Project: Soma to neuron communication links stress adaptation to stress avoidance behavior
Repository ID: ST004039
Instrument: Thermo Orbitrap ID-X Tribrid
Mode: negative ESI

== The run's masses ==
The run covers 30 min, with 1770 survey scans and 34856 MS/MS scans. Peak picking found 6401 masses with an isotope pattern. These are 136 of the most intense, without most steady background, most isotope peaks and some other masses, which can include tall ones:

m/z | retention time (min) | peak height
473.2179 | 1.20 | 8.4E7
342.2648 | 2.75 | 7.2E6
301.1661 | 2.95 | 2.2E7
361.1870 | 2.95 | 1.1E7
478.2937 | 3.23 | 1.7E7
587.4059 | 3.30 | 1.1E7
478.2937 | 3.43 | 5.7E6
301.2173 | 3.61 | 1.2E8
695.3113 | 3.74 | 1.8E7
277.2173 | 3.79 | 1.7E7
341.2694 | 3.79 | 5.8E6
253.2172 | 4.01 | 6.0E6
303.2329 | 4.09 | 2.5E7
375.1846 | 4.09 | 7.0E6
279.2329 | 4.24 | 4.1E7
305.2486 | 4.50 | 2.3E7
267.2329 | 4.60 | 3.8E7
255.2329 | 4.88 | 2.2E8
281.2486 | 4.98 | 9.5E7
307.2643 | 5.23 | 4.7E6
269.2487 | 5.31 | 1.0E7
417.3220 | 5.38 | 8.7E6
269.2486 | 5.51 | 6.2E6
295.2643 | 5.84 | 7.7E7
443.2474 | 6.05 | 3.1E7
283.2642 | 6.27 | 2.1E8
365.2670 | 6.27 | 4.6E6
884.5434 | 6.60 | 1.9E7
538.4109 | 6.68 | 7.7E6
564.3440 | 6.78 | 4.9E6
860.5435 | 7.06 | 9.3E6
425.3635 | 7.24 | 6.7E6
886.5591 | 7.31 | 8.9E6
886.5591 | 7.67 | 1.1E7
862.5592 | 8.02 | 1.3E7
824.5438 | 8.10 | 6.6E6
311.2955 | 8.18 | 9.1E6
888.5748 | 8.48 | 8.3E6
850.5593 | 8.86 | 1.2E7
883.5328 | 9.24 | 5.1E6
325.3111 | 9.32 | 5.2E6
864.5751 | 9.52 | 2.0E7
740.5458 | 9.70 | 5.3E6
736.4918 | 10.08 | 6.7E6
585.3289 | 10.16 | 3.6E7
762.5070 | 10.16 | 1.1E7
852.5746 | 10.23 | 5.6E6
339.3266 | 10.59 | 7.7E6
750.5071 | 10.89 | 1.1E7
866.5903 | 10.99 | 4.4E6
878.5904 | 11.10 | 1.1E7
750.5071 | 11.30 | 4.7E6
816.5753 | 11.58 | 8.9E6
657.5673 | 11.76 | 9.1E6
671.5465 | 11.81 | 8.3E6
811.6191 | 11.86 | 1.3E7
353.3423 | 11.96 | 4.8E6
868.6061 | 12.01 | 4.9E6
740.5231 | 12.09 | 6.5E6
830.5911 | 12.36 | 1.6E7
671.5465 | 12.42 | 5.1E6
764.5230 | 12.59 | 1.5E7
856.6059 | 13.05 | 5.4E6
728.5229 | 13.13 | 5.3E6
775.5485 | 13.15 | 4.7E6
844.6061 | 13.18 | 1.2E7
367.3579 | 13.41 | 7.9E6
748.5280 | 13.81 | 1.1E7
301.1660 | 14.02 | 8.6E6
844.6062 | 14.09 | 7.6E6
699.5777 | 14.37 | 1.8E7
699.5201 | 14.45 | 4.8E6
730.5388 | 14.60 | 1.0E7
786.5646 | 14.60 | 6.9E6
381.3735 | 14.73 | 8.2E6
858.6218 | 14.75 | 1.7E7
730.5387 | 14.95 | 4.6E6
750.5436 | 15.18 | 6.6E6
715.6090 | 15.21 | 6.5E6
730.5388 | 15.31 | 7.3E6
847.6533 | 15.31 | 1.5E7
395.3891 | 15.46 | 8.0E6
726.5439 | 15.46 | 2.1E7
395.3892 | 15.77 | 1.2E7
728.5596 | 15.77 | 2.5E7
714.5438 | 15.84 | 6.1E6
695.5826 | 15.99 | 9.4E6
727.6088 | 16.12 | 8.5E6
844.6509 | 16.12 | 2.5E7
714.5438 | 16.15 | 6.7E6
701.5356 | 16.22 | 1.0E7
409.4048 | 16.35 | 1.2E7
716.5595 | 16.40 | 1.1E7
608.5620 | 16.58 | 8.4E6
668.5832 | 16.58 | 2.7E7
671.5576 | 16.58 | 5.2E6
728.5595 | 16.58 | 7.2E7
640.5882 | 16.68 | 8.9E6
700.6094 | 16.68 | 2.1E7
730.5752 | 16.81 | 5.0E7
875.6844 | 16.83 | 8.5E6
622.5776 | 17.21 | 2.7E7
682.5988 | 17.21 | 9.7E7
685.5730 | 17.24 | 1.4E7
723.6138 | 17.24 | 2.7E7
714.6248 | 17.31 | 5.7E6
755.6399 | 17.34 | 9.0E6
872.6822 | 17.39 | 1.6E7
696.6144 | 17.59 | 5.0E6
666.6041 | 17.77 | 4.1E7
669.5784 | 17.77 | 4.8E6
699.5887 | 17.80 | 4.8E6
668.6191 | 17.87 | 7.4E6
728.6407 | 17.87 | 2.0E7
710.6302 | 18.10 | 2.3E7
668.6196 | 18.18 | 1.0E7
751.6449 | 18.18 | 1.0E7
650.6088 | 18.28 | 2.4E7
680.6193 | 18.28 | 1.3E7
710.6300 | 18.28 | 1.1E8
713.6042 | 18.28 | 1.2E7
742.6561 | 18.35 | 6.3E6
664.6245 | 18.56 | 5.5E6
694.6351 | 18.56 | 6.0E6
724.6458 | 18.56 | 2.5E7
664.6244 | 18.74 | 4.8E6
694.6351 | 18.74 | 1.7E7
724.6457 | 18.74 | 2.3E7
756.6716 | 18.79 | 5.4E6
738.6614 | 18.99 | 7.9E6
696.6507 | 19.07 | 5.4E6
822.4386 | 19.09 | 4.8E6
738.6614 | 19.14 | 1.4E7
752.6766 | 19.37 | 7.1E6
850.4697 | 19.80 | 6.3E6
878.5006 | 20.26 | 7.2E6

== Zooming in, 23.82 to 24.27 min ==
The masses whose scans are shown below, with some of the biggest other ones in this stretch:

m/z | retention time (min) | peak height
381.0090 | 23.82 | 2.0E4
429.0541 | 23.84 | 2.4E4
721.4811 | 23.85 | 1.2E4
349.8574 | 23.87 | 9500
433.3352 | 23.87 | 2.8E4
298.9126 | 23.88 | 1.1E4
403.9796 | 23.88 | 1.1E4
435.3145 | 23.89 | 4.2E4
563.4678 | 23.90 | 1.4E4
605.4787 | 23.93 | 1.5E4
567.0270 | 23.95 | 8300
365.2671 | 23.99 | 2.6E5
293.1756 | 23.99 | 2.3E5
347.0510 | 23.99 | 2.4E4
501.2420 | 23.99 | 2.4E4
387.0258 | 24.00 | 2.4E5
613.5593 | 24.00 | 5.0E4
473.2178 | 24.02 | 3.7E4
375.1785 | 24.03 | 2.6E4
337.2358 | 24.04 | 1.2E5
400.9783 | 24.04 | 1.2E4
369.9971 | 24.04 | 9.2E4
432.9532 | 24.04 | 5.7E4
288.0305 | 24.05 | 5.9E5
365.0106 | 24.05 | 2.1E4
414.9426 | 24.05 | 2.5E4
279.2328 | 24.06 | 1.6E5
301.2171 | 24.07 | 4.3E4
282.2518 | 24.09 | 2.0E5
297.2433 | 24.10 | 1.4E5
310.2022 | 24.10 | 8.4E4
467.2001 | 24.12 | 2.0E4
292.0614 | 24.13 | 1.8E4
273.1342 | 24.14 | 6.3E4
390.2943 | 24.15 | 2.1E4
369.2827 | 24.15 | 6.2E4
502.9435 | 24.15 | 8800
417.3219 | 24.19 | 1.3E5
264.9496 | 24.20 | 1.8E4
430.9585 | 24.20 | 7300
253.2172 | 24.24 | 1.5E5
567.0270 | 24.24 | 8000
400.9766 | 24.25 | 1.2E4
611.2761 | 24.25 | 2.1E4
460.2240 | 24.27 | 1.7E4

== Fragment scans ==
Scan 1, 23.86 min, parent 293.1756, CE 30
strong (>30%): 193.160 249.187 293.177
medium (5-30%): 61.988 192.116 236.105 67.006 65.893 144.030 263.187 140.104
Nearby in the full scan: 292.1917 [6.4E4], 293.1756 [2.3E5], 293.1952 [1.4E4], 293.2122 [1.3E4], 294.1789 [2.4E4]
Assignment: The ion is C17H25O4-. (p = 0.99).
Fragment ions:
  m/z 192.116 C12H16O2-•
  m/z 193.160 C13H21O-
  m/z 236.105 C13H16O4-•
  m/z 249.187 C16H25O2- (CO2 lost)
  m/z 293.177 precursor

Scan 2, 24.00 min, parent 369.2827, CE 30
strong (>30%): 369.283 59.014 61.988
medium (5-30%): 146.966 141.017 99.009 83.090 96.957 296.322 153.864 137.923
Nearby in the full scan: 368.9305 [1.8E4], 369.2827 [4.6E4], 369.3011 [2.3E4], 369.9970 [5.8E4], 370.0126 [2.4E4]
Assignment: Unknown. The spectrum may be mixed.

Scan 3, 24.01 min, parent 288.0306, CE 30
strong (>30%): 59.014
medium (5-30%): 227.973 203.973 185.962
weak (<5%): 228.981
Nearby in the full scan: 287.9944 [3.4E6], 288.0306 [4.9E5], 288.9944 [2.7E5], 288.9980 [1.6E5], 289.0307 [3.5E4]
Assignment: Tentative formulas, best first: C7H15NO7PS-, score 0.09. The spectrum may be mixed.

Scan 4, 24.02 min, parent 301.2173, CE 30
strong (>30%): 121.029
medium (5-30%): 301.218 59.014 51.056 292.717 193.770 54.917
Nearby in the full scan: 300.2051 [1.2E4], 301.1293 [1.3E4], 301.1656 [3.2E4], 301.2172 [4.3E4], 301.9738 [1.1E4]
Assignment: Tentative composition C20H29O2-. (p = 0.81) The spectrum may be mixed.
Fragment ions:
  m/z 59.014 C2H3O2-
  m/z 121.029 C7H5O2-
  m/z 301.218 precursor

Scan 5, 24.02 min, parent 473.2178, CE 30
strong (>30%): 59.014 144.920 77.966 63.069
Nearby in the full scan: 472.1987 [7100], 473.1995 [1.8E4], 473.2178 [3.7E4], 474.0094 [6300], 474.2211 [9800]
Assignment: Tentative composition C26H33O8-.

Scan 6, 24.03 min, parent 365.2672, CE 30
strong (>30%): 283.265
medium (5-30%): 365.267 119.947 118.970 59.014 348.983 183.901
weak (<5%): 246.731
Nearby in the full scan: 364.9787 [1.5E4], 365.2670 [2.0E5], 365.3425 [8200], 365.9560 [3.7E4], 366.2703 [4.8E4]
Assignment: Tentative composition C20H38NaO4-. Another ion of the same compound would help confirm this. (p = 0.80).
Fragment ions:
  m/z 59.014 C2H3O2-
  m/z 283.265 C18H35O2- (C2H3NaO2 lost)
  m/z 365.267 precursor

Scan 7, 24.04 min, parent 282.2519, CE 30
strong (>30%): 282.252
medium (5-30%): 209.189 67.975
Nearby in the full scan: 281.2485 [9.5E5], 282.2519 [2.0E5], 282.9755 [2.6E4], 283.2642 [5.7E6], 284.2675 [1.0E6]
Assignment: Tentative composition C18H33O2-. The selected precursor is its M+1 isotope peak.

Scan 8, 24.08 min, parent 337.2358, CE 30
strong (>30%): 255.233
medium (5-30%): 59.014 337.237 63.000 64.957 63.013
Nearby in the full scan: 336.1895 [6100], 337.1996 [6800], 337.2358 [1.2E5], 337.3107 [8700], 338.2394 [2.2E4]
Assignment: Tentative composition C18H34NaO4-. Another ion of the same compound would help confirm this. (p = 0.90).
Fragment ions:
  m/z 59.014 C2H3O2-
  m/z 255.233 C16H31O2- (C2H3NaO2 lost)
  m/z 337.237 precursor

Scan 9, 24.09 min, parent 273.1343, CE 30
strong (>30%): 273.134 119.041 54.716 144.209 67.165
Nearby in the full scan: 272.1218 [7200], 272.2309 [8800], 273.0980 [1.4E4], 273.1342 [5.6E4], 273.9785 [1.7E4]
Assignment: Tentative composition C13H21O6-. A better scan would help confirm this. Some main peaks are unassigned, so the spectrum may be mixed.

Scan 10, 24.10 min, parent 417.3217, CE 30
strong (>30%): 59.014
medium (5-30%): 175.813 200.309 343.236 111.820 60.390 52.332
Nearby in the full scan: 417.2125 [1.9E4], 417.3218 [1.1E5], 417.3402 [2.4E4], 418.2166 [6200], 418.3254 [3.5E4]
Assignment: The ion is C23H45O6-. (p = 0.95).
Fragment ions:
  m/z 59.014 C2H3O2-

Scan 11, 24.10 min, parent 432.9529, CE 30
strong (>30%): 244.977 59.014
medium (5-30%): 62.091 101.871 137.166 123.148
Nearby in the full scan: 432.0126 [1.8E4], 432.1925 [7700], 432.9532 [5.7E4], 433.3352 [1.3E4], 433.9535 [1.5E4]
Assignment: Reads as inorganic or metal-containing ion. A better scan would help confirm this. (p = 0.78)

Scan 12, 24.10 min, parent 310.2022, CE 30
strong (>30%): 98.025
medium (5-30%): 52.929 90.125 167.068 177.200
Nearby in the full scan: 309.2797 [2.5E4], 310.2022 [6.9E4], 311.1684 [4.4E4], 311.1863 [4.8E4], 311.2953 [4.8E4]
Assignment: Tentative composition C17H28NO4-.

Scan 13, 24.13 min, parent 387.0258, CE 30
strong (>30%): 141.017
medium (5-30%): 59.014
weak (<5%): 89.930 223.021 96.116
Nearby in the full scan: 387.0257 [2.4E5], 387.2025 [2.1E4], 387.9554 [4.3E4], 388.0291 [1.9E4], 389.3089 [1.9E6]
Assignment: Probably not a sample metabolite as such: salt cluster ion, C10H15O10Na4-. (p = 0.89)

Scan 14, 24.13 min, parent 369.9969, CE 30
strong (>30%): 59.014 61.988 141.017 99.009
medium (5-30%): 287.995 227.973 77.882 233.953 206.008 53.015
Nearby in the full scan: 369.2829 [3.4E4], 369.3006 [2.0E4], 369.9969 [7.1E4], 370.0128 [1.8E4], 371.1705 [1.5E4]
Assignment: Probably not a sample metabolite as such: magnesium adduct ion, MgC16H9NO6Cl-. (p = 0.51) The spectrum may be mixed.

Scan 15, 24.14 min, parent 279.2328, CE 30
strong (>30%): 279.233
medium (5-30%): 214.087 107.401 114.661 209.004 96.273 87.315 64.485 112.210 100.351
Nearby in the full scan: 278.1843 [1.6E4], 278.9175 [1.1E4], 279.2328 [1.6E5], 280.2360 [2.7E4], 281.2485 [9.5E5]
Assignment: The ion is C18H31O2-. A better scan would help confirm this.

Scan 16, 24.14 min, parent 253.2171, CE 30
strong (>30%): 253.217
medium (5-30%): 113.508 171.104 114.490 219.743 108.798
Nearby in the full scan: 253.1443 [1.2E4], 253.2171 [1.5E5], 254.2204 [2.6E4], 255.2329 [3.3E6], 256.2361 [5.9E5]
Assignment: Tentative composition C16H29O2-. A better scan would help confirm this.

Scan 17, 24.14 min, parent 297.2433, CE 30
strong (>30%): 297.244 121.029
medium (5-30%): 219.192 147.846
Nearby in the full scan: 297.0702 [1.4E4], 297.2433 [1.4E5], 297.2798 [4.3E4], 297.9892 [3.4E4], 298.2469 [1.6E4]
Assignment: C18H33O3-; most likely C18H34O3 as [M-H]-. No structure assigned. The spectrum may be mixed.

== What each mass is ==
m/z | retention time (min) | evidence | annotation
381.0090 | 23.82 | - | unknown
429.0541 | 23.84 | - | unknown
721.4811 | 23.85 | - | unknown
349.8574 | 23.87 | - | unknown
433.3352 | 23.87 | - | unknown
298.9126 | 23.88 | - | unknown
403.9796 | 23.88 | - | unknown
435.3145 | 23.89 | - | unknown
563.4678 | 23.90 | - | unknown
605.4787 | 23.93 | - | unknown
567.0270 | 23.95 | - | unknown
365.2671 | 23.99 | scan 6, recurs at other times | tentatively C20H38NaO4- (perhaps background, or a peak's tail)
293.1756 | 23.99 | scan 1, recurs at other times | C17H25O4- (perhaps background, or a peak's tail)
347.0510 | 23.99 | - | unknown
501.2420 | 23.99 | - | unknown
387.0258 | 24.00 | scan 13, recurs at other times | probably a salt cluster ion (perhaps background, or a peak's tail)
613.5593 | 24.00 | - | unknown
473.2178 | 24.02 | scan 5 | tentatively C26H33O8-
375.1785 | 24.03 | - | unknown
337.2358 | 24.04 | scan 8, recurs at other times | tentatively C18H34NaO4- (perhaps background, or a peak's tail)
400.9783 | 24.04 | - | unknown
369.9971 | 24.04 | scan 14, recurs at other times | probably a magnesium adduct ion (perhaps background, or a peak's tail)
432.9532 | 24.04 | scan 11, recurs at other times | probably an inorganic or metal-containing ion (perhaps background, or a peak's tail)
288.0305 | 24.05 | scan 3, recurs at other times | unknown (perhaps background, or a peak's tail)
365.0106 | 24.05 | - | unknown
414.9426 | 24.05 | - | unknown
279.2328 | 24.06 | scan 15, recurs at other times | probably C18H31O2- (perhaps background, or a peak's tail)
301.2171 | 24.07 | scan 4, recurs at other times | tentatively C20H29O2- (the spectrum may be mixed) (perhaps background, or a peak's tail)
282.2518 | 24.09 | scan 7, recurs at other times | perhaps an isotope peak of C18H33O2- (perhaps background, or a peak's tail)
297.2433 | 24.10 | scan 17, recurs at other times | probably C18H34O3 [M-H]- (the spectrum may be mixed) (perhaps background, or a peak's tail)
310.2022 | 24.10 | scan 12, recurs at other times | tentatively C17H28NO4- (perhaps background, or a peak's tail)
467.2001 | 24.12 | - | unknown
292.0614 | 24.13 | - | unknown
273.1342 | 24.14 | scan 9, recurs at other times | tentatively C13H21O6- (the spectrum may be mixed) (perhaps background, or a peak's tail)
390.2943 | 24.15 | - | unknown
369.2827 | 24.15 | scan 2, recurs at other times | unknown (perhaps background, or a peak's tail)
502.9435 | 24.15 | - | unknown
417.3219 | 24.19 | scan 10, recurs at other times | C23H45O6- (perhaps background, or a peak's tail)
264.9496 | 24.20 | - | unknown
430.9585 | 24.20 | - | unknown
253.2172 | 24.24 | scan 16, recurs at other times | tentatively C16H29O2- (perhaps background, or a peak's tail)
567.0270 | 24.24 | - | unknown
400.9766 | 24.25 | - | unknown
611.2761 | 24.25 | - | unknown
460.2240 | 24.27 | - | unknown